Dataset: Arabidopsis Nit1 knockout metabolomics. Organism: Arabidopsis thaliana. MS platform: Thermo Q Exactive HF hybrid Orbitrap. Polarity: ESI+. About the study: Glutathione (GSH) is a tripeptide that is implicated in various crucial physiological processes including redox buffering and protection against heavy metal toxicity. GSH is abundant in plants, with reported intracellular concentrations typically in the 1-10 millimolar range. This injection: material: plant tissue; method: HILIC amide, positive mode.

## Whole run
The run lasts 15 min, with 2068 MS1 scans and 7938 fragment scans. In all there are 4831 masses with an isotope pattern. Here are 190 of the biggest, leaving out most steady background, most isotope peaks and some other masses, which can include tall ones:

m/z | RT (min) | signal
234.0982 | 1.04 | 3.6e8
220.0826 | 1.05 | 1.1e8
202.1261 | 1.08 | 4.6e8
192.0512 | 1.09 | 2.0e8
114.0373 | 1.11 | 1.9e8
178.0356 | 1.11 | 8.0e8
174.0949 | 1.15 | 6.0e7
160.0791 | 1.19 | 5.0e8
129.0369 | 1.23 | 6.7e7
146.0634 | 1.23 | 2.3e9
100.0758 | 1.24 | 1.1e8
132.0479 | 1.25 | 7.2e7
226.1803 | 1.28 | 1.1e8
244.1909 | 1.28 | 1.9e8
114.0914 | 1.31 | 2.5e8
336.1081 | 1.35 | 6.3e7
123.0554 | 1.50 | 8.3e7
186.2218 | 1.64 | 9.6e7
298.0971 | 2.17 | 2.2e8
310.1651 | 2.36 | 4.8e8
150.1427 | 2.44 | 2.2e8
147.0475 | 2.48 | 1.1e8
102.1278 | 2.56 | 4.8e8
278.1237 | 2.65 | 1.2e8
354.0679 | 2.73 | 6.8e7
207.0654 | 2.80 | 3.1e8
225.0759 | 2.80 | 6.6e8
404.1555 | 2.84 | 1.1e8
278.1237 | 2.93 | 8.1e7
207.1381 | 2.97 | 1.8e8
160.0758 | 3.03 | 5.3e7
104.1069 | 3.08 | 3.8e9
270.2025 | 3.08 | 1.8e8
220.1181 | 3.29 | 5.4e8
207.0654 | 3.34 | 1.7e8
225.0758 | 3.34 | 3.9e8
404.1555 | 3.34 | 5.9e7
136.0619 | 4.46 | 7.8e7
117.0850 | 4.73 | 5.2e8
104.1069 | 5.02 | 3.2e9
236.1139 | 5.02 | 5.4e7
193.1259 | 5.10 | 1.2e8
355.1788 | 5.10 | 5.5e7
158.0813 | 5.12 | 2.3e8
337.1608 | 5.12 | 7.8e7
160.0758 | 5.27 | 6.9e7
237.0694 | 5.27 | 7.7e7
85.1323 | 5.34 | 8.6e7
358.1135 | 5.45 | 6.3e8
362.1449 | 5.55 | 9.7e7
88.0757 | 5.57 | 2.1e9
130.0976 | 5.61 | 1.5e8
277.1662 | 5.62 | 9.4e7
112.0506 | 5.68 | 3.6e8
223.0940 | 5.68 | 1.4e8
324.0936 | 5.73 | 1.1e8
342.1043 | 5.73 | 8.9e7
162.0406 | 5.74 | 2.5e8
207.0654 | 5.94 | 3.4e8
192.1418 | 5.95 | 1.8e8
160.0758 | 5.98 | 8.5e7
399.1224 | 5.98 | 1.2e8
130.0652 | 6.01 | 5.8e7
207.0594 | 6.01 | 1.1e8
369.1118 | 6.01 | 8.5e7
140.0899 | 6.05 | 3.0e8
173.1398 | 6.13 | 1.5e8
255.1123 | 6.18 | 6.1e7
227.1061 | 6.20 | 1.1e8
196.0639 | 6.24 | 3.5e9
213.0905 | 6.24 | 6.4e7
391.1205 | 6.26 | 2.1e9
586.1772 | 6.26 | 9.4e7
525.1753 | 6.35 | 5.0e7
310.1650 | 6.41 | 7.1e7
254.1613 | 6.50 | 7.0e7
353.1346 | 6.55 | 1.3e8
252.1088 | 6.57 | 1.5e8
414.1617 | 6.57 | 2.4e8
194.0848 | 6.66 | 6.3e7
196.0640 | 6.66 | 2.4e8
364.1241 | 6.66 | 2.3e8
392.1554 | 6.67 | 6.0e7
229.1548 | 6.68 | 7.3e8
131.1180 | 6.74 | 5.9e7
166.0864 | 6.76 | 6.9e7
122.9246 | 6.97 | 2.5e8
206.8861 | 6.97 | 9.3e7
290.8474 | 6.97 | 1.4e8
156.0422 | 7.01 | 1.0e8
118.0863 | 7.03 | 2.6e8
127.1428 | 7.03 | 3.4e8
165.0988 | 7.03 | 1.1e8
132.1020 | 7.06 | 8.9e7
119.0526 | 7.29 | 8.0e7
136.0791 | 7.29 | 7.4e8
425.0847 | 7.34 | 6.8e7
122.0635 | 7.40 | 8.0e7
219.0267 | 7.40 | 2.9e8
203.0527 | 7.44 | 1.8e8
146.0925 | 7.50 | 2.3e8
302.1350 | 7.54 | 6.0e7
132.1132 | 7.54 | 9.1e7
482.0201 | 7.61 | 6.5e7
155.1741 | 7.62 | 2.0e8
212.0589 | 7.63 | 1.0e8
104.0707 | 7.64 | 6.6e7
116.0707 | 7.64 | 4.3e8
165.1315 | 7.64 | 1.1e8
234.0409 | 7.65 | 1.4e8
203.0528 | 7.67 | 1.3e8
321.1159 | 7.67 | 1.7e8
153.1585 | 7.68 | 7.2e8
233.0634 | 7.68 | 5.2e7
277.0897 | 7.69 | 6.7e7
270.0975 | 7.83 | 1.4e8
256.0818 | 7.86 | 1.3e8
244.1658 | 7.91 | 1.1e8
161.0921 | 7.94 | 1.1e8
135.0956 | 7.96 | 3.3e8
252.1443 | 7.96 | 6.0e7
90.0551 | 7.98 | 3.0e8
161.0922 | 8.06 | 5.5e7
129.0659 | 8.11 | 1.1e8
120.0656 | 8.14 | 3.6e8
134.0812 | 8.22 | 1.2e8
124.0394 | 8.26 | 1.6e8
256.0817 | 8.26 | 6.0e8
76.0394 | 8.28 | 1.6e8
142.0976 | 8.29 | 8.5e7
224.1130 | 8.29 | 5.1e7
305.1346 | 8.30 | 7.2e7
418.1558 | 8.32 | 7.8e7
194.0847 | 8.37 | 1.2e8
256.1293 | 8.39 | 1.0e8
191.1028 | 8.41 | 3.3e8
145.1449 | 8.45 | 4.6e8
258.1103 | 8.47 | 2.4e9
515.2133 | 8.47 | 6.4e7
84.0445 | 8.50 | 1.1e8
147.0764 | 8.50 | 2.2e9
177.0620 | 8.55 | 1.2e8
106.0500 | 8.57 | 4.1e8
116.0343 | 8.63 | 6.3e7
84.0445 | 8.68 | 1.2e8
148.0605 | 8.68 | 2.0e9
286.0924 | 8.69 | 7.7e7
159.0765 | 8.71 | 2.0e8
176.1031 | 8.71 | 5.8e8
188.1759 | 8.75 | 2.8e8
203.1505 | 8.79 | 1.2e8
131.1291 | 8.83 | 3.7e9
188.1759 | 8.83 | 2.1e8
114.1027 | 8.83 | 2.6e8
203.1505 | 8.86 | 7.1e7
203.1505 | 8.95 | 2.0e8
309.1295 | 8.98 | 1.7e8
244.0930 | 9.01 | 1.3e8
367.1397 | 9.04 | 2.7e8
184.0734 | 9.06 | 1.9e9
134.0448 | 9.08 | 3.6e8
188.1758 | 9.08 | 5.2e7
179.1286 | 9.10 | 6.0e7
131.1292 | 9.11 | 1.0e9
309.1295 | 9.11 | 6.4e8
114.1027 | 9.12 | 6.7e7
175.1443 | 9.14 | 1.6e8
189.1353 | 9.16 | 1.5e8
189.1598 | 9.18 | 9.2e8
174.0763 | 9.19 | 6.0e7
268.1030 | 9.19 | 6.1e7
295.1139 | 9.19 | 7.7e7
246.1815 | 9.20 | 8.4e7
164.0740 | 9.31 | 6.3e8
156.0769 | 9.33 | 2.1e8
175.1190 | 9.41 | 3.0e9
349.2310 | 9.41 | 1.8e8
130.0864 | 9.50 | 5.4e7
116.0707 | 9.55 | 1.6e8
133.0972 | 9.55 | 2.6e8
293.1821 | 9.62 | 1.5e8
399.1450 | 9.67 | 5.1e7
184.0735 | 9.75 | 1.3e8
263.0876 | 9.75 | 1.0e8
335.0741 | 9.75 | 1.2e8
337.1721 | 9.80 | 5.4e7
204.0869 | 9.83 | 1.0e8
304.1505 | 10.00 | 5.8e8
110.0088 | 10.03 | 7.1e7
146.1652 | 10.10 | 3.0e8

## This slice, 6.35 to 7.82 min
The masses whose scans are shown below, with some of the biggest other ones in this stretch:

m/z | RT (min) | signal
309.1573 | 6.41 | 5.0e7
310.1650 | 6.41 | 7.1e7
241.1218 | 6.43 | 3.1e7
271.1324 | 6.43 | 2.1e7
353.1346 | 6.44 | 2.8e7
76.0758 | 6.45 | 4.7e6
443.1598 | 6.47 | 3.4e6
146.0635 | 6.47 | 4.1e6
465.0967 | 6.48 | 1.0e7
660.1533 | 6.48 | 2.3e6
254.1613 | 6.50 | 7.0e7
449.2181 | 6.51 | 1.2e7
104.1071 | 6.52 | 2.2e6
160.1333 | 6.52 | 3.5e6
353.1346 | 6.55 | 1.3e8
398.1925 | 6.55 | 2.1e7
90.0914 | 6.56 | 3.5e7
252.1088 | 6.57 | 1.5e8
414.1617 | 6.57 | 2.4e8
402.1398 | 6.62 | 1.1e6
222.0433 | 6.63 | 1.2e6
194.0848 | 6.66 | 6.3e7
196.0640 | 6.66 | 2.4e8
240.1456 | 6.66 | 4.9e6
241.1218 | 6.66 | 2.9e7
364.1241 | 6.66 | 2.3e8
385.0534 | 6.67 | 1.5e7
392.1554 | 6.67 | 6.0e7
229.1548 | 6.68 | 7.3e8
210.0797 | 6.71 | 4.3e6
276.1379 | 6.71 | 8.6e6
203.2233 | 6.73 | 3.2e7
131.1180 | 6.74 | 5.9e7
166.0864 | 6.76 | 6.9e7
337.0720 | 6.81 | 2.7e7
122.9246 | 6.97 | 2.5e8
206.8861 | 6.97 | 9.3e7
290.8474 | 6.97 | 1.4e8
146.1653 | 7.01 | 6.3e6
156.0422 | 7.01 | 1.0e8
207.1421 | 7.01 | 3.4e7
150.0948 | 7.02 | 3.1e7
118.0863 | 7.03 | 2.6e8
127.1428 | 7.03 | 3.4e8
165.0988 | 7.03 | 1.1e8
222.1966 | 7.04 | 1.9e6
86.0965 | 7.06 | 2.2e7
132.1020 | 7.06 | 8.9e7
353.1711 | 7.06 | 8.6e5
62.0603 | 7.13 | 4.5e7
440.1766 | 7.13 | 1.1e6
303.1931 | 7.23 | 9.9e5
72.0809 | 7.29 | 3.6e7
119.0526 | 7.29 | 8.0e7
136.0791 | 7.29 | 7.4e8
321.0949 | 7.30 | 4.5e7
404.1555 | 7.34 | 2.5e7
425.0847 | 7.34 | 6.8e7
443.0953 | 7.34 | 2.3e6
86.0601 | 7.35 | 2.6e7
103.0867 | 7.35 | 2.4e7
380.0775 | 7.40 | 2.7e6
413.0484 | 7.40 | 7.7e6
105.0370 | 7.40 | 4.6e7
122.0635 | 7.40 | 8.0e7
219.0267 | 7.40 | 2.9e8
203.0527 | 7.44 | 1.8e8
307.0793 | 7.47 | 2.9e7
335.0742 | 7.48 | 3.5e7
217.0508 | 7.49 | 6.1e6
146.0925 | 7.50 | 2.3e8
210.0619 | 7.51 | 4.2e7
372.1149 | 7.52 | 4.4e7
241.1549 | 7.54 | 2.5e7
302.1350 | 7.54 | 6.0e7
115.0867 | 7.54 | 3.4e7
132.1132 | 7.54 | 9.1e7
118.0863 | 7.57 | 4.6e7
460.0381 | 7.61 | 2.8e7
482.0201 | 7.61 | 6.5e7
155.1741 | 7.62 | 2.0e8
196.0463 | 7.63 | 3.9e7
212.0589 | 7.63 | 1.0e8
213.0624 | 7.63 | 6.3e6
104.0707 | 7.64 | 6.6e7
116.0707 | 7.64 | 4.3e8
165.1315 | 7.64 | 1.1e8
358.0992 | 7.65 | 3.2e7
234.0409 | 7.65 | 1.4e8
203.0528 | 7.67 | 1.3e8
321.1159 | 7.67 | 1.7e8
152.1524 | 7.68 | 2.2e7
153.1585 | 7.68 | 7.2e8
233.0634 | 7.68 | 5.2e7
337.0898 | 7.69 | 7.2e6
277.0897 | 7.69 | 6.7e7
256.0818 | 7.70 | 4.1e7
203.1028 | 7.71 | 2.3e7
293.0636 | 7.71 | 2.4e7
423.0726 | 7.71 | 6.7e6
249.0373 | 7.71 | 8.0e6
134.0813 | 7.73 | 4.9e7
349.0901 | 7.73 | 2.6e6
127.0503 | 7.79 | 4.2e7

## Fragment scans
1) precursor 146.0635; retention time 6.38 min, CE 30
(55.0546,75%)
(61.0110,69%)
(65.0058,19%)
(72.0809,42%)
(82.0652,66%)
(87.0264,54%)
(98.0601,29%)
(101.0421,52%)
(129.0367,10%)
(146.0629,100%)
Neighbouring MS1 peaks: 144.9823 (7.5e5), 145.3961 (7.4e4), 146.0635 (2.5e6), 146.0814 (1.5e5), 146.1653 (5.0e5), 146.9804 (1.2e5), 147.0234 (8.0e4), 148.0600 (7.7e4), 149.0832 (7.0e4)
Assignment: Ion formula C6H12NOS+; adduct and structure open.
Peaks:
m/z 55.0546 C4H7+ (C2H5NOS lost)
m/z 61.0110 C2H5S+ (C4H7NO lost)
m/z 65.0058 CH5OS+ (C5H7N lost)
m/z 72.0809 C4H10N+ (C2H2OS lost)
m/z 82.0652 C5H8N+ (CH4OS lost)
m/z 87.0264 C4H7S+ (C2H5NO lost)
m/z 98.0601 C5H8NO+ (CH4S lost)
m/z 101.0421 C5H9S+ (CH3NO lost)
m/z 129.0367 C6H9OS+ (NH3 lost)
m/z 146.0629 C6H12NOS+ precursor

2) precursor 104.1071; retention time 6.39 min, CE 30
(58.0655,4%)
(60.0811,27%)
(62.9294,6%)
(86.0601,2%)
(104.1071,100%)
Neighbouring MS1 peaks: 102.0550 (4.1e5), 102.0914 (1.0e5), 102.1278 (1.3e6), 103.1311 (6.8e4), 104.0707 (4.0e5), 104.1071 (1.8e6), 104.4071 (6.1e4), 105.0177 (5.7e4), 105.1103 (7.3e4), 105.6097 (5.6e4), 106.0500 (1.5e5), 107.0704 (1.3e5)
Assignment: [M]+ of C5H14NO: Choline, C[N+](C)(C)CCO.
Peaks:
m/z 58.0655 C3H8N+ dimethyliminium
m/z 60.0811 C3H10N+ protonated trimethylamine
m/z 104.1071 C5H14NO+ precursor
Structure candidates for C5H14NO [M]+, most likely first:
Choline, C[N+](C)(C)CCO: 0.91
not listed: 0.09

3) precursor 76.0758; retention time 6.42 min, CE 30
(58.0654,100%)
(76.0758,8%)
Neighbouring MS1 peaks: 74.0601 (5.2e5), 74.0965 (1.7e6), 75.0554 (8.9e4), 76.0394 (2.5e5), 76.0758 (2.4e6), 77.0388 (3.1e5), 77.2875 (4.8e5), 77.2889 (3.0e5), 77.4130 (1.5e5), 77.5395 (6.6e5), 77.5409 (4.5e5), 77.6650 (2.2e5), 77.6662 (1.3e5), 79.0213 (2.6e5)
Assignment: [M+H]+ of C3H9NO, probably 1-Amino-2-propanol, CC(O)CN. Class: Organonitrogen compounds.
Peaks:
m/z 58.0654 C3H8N+ (H2O lost)
m/z 76.0758 C3H10NO+ precursor
Structure candidates for C3H9NO [M+H]+, most likely first:
1-Amino-2-propanol, CC(O)CN: 0.73
3-Amino-1-propanol, NCCCO: 0.08
Alaninol, CC(N)CO: 0.06
not listed: 0.13

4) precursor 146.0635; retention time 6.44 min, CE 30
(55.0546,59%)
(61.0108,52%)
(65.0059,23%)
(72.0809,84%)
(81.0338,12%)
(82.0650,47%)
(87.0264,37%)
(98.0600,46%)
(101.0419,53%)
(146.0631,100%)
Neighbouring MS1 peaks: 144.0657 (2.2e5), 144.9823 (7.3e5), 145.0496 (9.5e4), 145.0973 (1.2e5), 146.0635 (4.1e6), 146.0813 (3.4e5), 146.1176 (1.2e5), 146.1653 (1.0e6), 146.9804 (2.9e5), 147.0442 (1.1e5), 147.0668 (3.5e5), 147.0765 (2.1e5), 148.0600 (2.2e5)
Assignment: Ion formula C6H12NOS+; adduct and structure open. Class: Sulfoxides.
Peaks:
m/z 55.0546 C4H7+ (C2H5NOS lost)
m/z 61.0108 C2H5S+ (C4H7NO lost)
m/z 65.0059 CH5OS+ (C5H7N lost)
m/z 72.0809 C4H10N+ (C2H2OS lost)
m/z 81.0338 C5H5O+
m/z 82.0650 C5H8N+ (CH4OS lost)
m/z 87.0264 C4H7S+ (C2H5NO lost)
m/z 98.0600 C5H8NO+ (CH4S lost)
m/z 101.0419 C5H9S+ (CH3NO lost)
m/z 146.0631 C6H12NOS+ precursor

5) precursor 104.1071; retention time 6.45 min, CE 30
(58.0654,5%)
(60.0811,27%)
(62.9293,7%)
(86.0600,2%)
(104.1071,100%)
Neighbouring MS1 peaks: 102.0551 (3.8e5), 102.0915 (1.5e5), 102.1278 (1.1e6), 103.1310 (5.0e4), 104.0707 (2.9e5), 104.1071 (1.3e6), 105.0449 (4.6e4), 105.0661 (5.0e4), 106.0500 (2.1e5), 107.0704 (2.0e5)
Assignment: [M]+ of C5H14NO: Choline, C[N+](C)(C)CCO. Class: Organonitrogen compounds.
Peaks:
m/z 58.0654 C3H8N+ dimethyliminium
m/z 60.0811 C3H10N+ protonated trimethylamine
m/z 104.1071 C5H14NO+ precursor
Structure candidates for C5H14NO [M]+, most likely first:
Choline, C[N+](C)(C)CCO: 0.91
not listed: 0.09

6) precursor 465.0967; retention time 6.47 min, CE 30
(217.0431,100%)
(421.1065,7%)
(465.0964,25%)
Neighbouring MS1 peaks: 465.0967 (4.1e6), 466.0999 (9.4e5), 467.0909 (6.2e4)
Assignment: [M+H]+ of C20H20N2O9S; a weak lead is Hydroxycamalexin-#1 O-Malonylhexoside, O=C(O)CC(=O)OCC1OC(Oc2ccc3[nH]cc(-c4nccs4)c3c2)C(O)C(O)C1O or something close to it. Class: Indoles and derivatives.
Peaks:
m/z 217.0431 C11H9N2OS+
m/z 421.1065 C19H21N2O7S+ (CO2 lost)
m/z 465.0964 C20H21N2O9S+ precursor

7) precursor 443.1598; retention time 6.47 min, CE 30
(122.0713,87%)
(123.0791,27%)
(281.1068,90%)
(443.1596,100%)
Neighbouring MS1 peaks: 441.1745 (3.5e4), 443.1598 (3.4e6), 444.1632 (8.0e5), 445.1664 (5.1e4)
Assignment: Tentative composition C18H27N4O7S+.
Peaks:
m/z 122.0713 C6H8N3+
m/z 123.0791 C6H9N3+•
m/z 281.1068 C12H17N4O2S+ (C6H10O5 lost)
m/z 443.1596 C18H27N4O7S+ precursor
Structure candidates for C18H26N4O7S [M+H]+, most likely first:
Cc1ncc(Cn2c(C)c(CCOC3OC(CO)C(O)C(O)C3O)sc2=O)c(N)n1 (in silico): 0.17
not listed: 0.83

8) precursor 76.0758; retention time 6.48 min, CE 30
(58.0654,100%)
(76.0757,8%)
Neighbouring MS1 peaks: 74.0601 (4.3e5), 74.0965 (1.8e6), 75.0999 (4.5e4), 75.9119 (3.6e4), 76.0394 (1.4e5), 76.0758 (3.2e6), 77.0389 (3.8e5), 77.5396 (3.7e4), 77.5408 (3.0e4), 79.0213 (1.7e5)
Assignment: [M+H]+ of C3H9NO, probably 1-Amino-2-propanol, CC(O)CN. Class: Organonitrogen compounds.
Peaks:
m/z 58.0654 C3H8N+ (H2O lost)
m/z 76.0757 C3H10NO+ precursor
Structure candidates for C3H9NO [M+H]+, most likely first:
1-Amino-2-propanol, CC(O)CN: 0.73
3-Amino-1-propanol, NCCCO: 0.08
Alaninol, CC(N)CO: 0.06
not listed: 0.13

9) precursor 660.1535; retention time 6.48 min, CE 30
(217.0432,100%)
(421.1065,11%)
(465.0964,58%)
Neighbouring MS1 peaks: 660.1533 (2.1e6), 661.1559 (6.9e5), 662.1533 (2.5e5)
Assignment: Ranked ion formulas (unconfirmed): C23H35NO19P+, score 0.09. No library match.

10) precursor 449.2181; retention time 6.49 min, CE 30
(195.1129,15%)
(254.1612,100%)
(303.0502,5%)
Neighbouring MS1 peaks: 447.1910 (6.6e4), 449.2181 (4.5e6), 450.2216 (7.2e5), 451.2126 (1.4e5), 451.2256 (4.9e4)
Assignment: Formula: undetermined. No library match.

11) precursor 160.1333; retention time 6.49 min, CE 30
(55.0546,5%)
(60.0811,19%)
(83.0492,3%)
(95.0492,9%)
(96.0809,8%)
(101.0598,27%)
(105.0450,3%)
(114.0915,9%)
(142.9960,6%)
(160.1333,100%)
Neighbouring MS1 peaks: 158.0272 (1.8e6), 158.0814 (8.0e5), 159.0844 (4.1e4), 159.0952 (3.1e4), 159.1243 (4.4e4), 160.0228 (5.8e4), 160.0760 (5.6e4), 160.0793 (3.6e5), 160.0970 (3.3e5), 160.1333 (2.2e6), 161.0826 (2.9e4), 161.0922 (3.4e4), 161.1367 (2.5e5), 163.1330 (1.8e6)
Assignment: Ion formula C8H18NO2+; adduct and structure open.
Peaks:
m/z 55.0546 C4H7+ (C4H11NO2 lost)
m/z 60.0811 C3H10N+ (C5H8O2 lost)
m/z 83.0492 C5H7O+
m/z 96.0809 C6H10N+
m/z 101.0598 C5H9O2+ (C3H9N lost)
m/z 114.0915 C6H12NO+ (C2H6O lost)
m/z 160.1333 C8H18NO2+ precursor

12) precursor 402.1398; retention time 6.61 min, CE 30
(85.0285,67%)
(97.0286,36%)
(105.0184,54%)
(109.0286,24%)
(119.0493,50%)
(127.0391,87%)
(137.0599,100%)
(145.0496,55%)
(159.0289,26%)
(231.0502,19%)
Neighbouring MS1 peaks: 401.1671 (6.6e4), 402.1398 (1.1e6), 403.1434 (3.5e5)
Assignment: Ion C17H24NO10+, likely [M+NH4]+ of C17H20O10; structure open. Class: Organooxygen compounds.
Peaks:
m/z 85.0285 C4H5O2+
m/z 97.0286 C5H5O2+
m/z 105.0184 C3H5O4+
m/z 109.0286 C6H5O2+
m/z 119.0493 C8H7O+
m/z 127.0391 C6H7O3+
m/z 137.0599 C8H9O2+
m/z 145.0496 C6H9O4+
m/z 159.0289 C6H7O5+
m/z 231.0502 C9H11O7+ (C8H13NO3 lost)

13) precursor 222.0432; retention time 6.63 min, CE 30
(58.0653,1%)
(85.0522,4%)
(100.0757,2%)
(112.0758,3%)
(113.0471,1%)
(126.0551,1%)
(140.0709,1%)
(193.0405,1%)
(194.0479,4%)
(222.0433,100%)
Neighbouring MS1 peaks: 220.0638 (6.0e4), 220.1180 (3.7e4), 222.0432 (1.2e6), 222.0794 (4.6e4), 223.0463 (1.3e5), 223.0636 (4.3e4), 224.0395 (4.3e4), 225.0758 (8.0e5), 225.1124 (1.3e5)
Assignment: Ion C7H12NO5S+; neutral C7H11NO5S, RDBE 3; structure open.
Peaks:
m/z 58.0653 C3H8N+ (C4H4O5S lost)
m/z 100.0757 C5H10NO+ (C2H2O4S lost)
m/z 112.0758 C6H10NO+ (CH2O4S lost)
m/z 126.0551 C6H8NO2+ (CH4O3S lost)
m/z 140.0709 C7H10NO2+ (H2O3S lost)
m/z 194.0479 C6H12NO4S+ (CO lost)
m/z 222.0433 C7H12NO5S+ precursor

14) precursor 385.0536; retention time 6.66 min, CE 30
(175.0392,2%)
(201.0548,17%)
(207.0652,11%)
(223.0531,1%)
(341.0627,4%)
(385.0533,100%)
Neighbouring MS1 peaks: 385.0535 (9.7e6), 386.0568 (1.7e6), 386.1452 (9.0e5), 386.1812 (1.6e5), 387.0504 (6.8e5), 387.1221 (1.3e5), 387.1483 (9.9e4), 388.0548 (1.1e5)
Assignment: Ion C14H18KO10+, likely [M+K]+ of C14H18O10; structure open. Class: Organooxygen compounds. Another ion of the same compound would help confirm this.
Peaks:
m/z 175.0392 C10H7O3+
m/z 201.0548 C12H9O3+
m/z 207.0652 C11H11O4+ (C3H7KO6 lost)
m/z 341.0627 C13H18KO8+ (CO2 lost)
m/z 385.0533 C14H18KO10+ precursor

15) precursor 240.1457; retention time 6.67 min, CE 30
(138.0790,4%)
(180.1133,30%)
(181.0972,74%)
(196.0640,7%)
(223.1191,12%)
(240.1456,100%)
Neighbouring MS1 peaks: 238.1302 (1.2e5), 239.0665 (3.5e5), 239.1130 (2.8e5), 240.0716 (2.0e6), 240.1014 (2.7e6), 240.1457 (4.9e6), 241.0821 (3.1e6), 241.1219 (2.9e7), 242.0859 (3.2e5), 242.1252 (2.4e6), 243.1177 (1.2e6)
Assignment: Ion C10H18N5O2+, likely [M+H]+ of C10H17N5O2; structure open.
Peaks:
m/z 180.1133 C9H14N3O+ (CH4N2O lost)
m/z 181.0972 C9H13N2O2+ (CH5N3 lost)
m/z 223.1191 C10H15N4O2+ (NH3 lost)
m/z 240.1456 C10H18N5O2+ precursor

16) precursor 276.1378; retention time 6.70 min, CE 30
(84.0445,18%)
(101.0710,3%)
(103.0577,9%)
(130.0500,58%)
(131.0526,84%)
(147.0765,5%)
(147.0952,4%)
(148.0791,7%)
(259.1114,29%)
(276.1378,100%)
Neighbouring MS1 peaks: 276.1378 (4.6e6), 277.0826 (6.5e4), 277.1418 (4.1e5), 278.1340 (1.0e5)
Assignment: Tentative composition C11H22N3O3S+.
Peaks:
m/z 84.0445 C4H6NO+ (C7H16N2O2S lost)
m/z 101.0710 C4H9N2O+ (C7H13NO2S lost)
m/z 103.0577 C5H11S+ (C6H11N3O3 lost)
m/z 130.0500 C5H8NO3+ (C6H14N2S lost)
m/z 131.0526 C6H11OS+ (C5H11N3O2 lost)
m/z 147.0765 C5H11N2O3+ (C6H11NS lost)
m/z 147.0952 C6H15N2S+ (C5H7NO3 lost)
m/z 148.0791 C6H14NOS+ (C5H8N2O2 lost)
m/z 259.1114 C11H19N2O3S+ (NH3 lost)
m/z 276.1378 C11H22N3O3S+ precursor

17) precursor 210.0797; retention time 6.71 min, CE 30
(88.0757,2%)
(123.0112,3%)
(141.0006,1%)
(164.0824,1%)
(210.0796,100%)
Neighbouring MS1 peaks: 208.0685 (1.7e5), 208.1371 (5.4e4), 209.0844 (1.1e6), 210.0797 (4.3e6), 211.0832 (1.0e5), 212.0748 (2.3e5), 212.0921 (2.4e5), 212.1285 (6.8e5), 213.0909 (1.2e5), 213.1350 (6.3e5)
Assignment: [M+H]+ of C7H15NO4S: 3[N-Morpholino]propane sulfonic acid, O=S(=O)(O)CCCN1CCOCC1.
Peaks:
m/z 88.0757 C4H10NO+ (C3H6O3S lost)
m/z 123.0112 C3H7O3S+ (C4H9NO lost)
m/z 210.0796 C7H16NO4S+ precursor
Structure candidates for C7H15NO4S [M+H]+, most likely first:
3[N-Morpholino]propane sulfonic acid, O=S(=O)(O)CCCN1CCOCC1: 0.94
not listed: 0.06

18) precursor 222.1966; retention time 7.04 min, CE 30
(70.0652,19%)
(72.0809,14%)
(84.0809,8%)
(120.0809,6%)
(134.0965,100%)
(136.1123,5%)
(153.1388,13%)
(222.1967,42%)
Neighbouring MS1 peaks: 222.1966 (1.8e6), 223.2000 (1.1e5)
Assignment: Ion C13H24N3+, likely [M+H]+ of C13H23N3; structure open.
Peaks:
m/z 70.0652 C4H8N+ (C9H16N2 lost)
m/z 72.0809 C4H10N+ (C9H14N2 lost)
m/z 84.0809 C5H10N+ (C8H14N2 lost)
m/z 120.0809 C8H10N+ (C5H14N2 lost)
m/z 134.0965 C9H12N+ (C4H12N2 lost)
m/z 136.1123 C9H14N+ (C4H10N2 lost)
m/z 153.1388 C9H17N2+ (C4H7N lost)
m/z 222.1967 C13H24N3+ precursor

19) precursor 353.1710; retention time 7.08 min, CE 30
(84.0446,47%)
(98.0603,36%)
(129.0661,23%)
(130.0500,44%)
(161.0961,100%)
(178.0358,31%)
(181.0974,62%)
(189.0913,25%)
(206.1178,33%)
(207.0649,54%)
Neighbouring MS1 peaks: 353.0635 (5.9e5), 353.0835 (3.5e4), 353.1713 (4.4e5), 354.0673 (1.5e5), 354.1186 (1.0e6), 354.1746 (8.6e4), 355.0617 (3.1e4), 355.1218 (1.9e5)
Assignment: Ion C17H25N2O6+, likely [M+H]+ of C17H24N2O6; structure open. Class: Carboxylic acids and derivatives. The spectrum may be mixed.
Peaks:
m/z 84.0446 C4H6NO+
m/z 98.0603 C5H8NO+
m/z 129.0661 C5H9N2O2+
m/z 130.0500 C5H8NO3+
m/z 161.0961 C11H13O+ (C6H12N2O5 lost)
m/z 181.0974 C9H13N2O2+ (C8H12O4 lost)
m/z 189.0913 C12H13O2+ (C5H12N2O4 lost)
m/z 206.1178 C12H16NO2+ (C5H9NO4 lost)
m/z 207.0649 C11H11O4+ (C6H14N2O2 lost)

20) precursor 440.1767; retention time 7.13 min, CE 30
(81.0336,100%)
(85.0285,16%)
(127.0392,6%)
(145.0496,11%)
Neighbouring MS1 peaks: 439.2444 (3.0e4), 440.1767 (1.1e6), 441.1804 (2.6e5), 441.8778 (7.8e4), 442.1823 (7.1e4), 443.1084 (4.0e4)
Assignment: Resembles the [M+NH4]+ spectrum of jasminoside R (CC1=C(C(=O)OC2OC(COC3OC(CO)C(O)C(O)C3O)C(O)C(O)C2O)C(C)(C)CC=C1, m/z 508.2389); the precursor differs by -C5H8. Formula C17H26O12, [M+NH4]+. Treat the relationship as a lead only.
Peaks:
m/z 81.0336 C5H5O+
m/z 85.0285 C4H5O2+
m/z 127.0392 C6H7O3+
m/z 145.0496 C6H9O4+

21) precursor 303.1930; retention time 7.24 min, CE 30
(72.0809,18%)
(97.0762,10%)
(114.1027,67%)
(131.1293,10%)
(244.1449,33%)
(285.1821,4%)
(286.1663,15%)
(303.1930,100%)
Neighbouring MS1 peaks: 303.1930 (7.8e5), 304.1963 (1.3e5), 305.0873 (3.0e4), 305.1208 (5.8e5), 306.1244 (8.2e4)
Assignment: Ion C15H23N6O+, likely [M+H]+ of C15H22N6O; structure open.
Peaks:
m/z 72.0809 C4H10N+
m/z 97.0762 C5H9N2+
m/z 114.1027 C5H12N3+ (C10H11N3O lost)
m/z 131.1293 C5H15N4+ (C10H8N2O lost)
m/z 244.1449 C14H18N3O+ (CH5N3 lost)
m/z 285.1821 C15H21N6+ (H2O lost)
m/z 286.1663 C15H20N5O+ (NH3 lost)
m/z 303.1930 C15H23N6O+ precursor

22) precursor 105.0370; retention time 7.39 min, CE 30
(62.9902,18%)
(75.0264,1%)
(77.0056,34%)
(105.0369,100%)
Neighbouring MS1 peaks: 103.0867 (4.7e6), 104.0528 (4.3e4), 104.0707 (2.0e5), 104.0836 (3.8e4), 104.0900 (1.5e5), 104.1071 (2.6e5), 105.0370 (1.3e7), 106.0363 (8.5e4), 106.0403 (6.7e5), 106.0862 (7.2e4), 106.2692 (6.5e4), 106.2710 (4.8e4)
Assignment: Ion formula C4H9OS+; adduct and structure open.
Peaks:
m/z 62.9902 CH3OS+ (C3H6 lost)
m/z 75.0264 C3H7S+ (CH2O lost)
m/z 77.0056 C2H5OS+ (C2H4 lost)
m/z 105.0369 C4H9OS+ precursor

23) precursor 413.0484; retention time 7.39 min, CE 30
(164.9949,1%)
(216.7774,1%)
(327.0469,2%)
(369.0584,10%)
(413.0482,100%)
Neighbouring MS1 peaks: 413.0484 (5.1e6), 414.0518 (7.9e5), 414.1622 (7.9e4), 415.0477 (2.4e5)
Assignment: Ion C15H18KO11+, likely [M+K]+ of C15H18O11; structure open. Another ion of the same compound would help confirm this.
Peaks:
m/z 164.9949 C6H6KO3+
m/z 327.0469 C12H16KO8+ (C3H2O3 lost)
m/z 369.0584 C14H18KO9+ (CO2 lost)
m/z 413.0482 C15H18KO11+ precursor

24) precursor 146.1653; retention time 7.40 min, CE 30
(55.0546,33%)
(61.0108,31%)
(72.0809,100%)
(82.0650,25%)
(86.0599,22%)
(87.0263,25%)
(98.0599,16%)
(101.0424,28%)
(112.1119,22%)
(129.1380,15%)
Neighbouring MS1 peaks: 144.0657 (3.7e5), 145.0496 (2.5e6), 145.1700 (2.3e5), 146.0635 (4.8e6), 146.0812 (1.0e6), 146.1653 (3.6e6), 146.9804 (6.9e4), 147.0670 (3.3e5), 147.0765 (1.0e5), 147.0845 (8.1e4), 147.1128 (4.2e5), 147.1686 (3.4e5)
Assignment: [M+H]+ of C7H19N3; probably spermidine, NCCCCNCCCN or a near isomer. The spectrum may be mixed.

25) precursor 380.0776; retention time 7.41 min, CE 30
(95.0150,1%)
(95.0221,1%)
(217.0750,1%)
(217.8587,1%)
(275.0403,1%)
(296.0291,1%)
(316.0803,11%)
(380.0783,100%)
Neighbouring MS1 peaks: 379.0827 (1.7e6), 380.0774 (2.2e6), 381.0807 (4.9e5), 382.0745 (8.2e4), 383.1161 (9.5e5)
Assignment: Ranked ion formulas (unconfirmed): C15H19NNaO7S+, score 0.33. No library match.

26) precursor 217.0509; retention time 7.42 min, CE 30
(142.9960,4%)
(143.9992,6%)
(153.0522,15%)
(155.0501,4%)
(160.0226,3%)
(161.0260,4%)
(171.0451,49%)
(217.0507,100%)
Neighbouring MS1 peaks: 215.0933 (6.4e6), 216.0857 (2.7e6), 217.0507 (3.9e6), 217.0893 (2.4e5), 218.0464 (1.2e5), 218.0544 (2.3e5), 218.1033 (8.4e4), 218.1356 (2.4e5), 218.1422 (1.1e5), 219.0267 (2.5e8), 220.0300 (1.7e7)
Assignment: Tentative composition C7H14NaO4S+.
Peaks:
m/z 153.0522 C6H10NaO3+ (CH4OS lost)
m/z 155.0501 C6H12NaOS+ (CH2O3 lost)
m/z 161.0260 C6H9O3S+
m/z 171.0451 C6H12NaO2S+ (CH2O2 lost)
m/z 217.0507 C7H14NaO4S+ precursor

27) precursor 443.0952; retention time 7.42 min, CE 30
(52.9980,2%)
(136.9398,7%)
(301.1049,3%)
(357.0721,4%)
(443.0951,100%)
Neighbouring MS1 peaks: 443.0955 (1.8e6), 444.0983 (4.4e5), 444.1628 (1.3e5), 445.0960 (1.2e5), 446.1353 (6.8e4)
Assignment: Ion formula C17H24KO11+; adduct and structure open. Another ion of the same compound would help confirm this.

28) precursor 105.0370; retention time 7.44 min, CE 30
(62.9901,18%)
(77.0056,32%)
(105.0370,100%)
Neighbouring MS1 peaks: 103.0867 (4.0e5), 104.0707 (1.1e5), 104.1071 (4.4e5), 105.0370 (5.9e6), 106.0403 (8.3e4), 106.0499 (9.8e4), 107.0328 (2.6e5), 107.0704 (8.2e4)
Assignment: Ion C4H9OS+, likely [M+H]+ of C4H8OS; structure open.
Peaks:
m/z 62.9901 CH3OS+ (C3H6 lost)
m/z 77.0056 C2H5OS+ (C2H4 lost)
m/z 105.0370 C4H9OS+ precursor
Structure candidates for C4H8OS [M+H]+, most likely first:
tetrahydrothiophene 1-oxide, O=S1CCCC1: 0.38
not listed: 0.62

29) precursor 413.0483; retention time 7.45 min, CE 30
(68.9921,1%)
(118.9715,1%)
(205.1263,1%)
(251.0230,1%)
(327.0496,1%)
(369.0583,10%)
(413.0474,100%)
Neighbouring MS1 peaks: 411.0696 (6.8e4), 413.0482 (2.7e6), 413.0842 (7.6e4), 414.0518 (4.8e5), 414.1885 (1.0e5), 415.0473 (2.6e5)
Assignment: Tentative composition C18H14NaO10+. This scan alone may not settle the call.
Peaks:
m/z 327.0496 C17H11O7+ (CH3NaO3 lost)
m/z 369.0583 C17H14NaO8+ (CO2 lost)
m/z 413.0474 C18H14NaO10+ precursor

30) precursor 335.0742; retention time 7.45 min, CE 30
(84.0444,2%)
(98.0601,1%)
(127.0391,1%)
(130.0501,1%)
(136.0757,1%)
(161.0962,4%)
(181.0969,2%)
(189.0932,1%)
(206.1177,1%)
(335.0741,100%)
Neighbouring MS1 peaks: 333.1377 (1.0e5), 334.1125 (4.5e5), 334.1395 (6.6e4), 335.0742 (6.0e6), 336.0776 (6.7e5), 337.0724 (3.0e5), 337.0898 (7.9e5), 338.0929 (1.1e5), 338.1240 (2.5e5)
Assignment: Tentative composition C11H20KO9+. Another ion of the same compound would help confirm this.

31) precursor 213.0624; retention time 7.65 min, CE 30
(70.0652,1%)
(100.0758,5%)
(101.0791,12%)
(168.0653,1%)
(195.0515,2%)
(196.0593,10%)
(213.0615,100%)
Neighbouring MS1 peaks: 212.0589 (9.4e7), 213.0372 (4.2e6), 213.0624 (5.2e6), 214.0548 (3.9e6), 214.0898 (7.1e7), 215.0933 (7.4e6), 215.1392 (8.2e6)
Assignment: Neutral losses: H2O to 195.0515. Low-mass fragments fit 100.0758 C5H10NO+, 70.0652 C4H8N+. Formula: undetermined. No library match.

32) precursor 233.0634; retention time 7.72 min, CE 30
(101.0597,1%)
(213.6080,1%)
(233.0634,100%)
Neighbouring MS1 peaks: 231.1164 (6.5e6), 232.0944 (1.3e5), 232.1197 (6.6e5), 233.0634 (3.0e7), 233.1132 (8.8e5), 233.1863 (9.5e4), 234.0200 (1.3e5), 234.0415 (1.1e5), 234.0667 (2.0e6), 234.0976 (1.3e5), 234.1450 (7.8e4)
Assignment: Ion formula C7H14NaO7+; adduct and structure open. Another ion of the same compound would help confirm this.

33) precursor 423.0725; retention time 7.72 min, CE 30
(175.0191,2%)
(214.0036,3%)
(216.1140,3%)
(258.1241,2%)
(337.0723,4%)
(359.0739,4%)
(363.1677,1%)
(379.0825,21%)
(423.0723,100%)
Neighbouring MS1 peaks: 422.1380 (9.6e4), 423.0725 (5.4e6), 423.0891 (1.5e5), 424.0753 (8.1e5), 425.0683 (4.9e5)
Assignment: Neutral losses: CO2 to 379.0825, C3H2O3 to 337.0723. Formula: undetermined. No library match.

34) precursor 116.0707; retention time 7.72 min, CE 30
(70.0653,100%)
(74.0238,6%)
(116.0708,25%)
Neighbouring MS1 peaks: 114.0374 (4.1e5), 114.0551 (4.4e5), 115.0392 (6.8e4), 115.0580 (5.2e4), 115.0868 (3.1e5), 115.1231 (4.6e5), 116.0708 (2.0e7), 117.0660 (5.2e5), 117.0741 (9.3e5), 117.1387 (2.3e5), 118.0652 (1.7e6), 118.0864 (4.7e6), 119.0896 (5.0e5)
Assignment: Ion formula C5H10NO2+; adduct and structure open. Class: Carboxylic acids and derivatives. Possibly formed in the source.
Peaks:
m/z 70.0653 C4H8N+ (CH2O2 lost)
m/z 74.0238 C2H4NO2+ (C3H6 lost)
m/z 116.0708 C5H10NO2+ precursor

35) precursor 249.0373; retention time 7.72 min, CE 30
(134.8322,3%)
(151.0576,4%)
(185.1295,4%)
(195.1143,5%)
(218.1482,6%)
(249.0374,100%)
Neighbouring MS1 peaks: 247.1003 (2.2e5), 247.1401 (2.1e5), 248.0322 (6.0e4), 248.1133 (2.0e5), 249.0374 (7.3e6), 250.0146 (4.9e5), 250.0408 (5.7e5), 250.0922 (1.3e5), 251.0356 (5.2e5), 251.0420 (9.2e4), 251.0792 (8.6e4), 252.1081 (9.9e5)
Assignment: Ion formula C7H14KO7+; adduct and structure open. Another ion of the same compound would help confirm this.

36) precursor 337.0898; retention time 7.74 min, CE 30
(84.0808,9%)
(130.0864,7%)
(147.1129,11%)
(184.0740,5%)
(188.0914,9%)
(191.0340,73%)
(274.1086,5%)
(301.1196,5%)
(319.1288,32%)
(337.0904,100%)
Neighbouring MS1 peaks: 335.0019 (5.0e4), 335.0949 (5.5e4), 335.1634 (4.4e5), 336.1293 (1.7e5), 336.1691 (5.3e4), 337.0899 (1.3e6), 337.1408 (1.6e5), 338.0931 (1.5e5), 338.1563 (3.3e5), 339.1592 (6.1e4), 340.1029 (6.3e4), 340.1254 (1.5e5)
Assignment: Low-mass fragments fit 147.1129 C6H15N2O2+, 130.0864 C6H12NO2+, 84.0808 C5H10N+. Formula: undetermined. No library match.

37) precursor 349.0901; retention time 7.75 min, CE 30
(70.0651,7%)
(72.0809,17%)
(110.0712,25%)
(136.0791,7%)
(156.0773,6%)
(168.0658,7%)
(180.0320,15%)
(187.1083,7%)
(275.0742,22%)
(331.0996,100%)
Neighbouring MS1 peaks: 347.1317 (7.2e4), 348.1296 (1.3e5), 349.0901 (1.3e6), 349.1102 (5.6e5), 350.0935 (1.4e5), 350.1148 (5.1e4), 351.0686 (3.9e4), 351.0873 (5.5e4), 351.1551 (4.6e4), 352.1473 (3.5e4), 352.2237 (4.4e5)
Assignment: Ion formula C12H22KO9+; adduct and structure open. Another ion of the same compound would help confirm this.

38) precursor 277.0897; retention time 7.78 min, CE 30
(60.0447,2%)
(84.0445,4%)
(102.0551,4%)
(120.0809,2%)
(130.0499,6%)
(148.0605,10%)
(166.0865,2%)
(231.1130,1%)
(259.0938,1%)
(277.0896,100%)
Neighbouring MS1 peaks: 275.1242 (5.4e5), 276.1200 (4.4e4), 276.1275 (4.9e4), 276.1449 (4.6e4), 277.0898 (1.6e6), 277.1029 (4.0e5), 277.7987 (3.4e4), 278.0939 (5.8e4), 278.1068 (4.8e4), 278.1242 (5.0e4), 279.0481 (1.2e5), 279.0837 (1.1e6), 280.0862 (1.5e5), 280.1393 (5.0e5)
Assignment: Low-mass fragments fit 148.0605 C5H10NO4+, 130.0499 C5H8NO3+, 102.0551 C4H8NO2+, 84.0445 C4H6NO+, 60.0447 C2H6NO+. Formula: undetermined. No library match.

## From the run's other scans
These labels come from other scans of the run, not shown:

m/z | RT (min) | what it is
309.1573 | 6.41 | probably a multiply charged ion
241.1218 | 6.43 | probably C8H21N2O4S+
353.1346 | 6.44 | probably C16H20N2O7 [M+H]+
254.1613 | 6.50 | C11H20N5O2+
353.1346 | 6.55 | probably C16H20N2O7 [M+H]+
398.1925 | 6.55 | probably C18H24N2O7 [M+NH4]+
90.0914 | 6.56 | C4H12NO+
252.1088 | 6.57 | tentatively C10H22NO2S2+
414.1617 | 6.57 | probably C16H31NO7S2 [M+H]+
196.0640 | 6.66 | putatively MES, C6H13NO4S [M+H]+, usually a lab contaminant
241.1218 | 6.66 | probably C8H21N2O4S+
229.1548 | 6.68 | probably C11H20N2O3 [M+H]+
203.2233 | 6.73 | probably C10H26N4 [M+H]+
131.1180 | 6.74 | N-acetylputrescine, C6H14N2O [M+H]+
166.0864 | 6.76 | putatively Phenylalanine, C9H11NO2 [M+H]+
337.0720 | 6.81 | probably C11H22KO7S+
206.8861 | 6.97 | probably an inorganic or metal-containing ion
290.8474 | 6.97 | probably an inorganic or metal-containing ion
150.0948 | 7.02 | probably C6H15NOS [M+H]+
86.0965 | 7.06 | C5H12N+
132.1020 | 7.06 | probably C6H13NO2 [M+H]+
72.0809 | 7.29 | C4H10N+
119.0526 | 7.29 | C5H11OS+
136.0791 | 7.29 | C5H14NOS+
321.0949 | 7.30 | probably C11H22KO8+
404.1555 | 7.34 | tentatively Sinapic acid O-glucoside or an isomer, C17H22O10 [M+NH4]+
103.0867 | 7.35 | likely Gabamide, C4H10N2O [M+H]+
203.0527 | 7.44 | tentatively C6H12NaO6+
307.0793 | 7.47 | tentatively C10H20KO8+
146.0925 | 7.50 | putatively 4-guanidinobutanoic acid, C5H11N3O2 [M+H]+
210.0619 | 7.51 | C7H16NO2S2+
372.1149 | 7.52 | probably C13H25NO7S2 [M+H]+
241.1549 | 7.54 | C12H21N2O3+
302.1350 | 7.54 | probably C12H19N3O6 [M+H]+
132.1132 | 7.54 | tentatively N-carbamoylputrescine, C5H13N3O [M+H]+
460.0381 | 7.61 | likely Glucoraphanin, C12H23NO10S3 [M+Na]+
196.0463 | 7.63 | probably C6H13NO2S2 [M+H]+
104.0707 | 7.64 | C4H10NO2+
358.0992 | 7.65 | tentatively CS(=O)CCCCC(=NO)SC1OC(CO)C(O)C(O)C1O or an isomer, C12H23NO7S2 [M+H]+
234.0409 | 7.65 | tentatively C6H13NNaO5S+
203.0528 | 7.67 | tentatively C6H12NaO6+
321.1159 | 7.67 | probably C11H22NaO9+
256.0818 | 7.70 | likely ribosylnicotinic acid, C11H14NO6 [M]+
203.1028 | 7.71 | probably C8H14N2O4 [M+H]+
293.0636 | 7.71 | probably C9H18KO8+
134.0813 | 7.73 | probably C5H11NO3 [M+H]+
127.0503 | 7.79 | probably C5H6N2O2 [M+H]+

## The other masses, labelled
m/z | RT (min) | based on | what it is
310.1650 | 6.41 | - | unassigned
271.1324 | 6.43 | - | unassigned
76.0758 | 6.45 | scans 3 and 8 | likely 1-Amino-2-propanol, C3H9NO [M+H]+
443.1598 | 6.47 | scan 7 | tentatively C18H27N4O7S+
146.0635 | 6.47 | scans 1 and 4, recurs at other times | C6H12NOS+ (perhaps background, or a peak's tail)
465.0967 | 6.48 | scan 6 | tentatively Hydroxycamalexin-#1 O-Malonylhexoside or an isomer, C20H20N2O9S [M+H]+
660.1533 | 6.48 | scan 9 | unassigned
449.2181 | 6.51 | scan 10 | unassigned
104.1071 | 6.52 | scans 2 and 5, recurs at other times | Choline, C5H14NO [M]+ (perhaps background, or a peak's tail)
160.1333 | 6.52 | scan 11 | C8H18NO2+
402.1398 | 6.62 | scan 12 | probably C17H20O10 [M+NH4]+
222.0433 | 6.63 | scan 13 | C7H12NO5S+
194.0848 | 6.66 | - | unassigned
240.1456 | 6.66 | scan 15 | probably C10H17N5O2 [M+H]+
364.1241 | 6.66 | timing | probably [M+NH4]+ of the molecule that gives 385.0534 (C14H18O10)
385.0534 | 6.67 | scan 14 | probably C14H18O10 [M+K]+
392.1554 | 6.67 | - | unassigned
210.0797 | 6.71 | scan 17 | 3[N-Morpholino]propane sulfonic acid, C7H15NO4S [M+H]+, usually a lab contaminant
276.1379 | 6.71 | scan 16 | tentatively C11H22N3O3S+
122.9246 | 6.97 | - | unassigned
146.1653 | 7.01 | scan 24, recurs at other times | likely spermidine or an isomer, C7H19N3 [M+H]+ (the spectrum may be mixed) (perhaps background, or a peak's tail)
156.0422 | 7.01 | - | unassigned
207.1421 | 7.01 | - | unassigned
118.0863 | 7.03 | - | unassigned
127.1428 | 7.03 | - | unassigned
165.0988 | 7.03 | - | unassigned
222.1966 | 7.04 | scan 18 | probably C13H23N3 [M+H]+
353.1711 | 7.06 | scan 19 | probably C17H24N2O6 [M+H]+ (the spectrum may be mixed)
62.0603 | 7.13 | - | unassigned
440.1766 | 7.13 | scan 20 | probably C17H26O12 [M+NH4]+
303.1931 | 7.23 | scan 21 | probably C15H22N6O [M+H]+
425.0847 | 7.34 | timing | probably [M+K]+ of the molecule that gives 404.1555 (tentatively Sinapic acid O-glucoside or an isomer)
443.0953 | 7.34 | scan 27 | probably C17H24KO11+
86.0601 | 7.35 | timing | probably [M+H-NH3]+ of the molecule that gives 103.0867 (likely Gabamide)
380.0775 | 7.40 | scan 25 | unassigned
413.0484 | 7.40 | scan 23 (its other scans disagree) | probably C15H18O11 [M+K]+
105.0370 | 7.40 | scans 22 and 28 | probably C4H8OS [M+H]+
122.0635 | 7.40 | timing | probably [M+NH4]+ of the molecule that gives 105.0370 (C4H8OS)
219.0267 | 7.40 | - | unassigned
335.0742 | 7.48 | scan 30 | tentatively C11H20KO9+
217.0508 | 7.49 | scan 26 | tentatively C7H14NaO4S+
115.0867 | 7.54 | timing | probably [M+H-NH3]+ of the molecule that gives 132.1132 (tentatively N-carbamoylputrescine)
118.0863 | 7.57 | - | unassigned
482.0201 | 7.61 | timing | probably [M+2Na-H]+ of the molecule that gives 460.0381 (likely Glucoraphanin)
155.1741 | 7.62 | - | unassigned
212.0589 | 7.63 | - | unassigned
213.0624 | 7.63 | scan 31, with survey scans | probably an isotope peak of 212.0589
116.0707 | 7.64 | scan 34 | C5H10NO2+
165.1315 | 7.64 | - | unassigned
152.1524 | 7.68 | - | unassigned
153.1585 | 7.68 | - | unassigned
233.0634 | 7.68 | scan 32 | probably C7H14NaO7+
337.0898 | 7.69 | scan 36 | unassigned
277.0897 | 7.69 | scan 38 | unassigned
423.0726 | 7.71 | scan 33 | unassigned
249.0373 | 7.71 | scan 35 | probably C7H14KO7+
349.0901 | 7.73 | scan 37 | probably C12H22KO9+

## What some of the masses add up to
- At 6.67 min, 2 masses probably come from one molecule, C14H18O10: 385.0534 [M+K]+ and 364.1241 [M+NH4]+.
- At 7.34 min, 2 masses probably come from one molecule, tentatively Sinapic acid O-glucoside or an isomer (C17H22O10): 404.1555 [M+NH4]+ and 425.0847 [M+K]+.
- At 7.35 min, 2 masses probably come from one molecule, likely Gabamide (C4H10N2O): 103.0867 [M+H]+ and 86.0601 [M+H-NH3]+.
- At 7.40 min, 2 masses probably come from one molecule, C4H8OS: 105.0370 [M+H]+ and 122.0635 [M+NH4]+.
- At 7.54 min, 2 masses probably come from one molecule, tentatively N-carbamoylputrescine (C5H13N3O): 132.1132 [M+H]+ and 115.0867 [M+H-NH3]+.
- At 7.61 min, 2 masses probably come from one molecule, likely Glucoraphanin (C12H23NO10S3): 460.0381 [M+Na]+ and 482.0201 [M+2Na-H]+.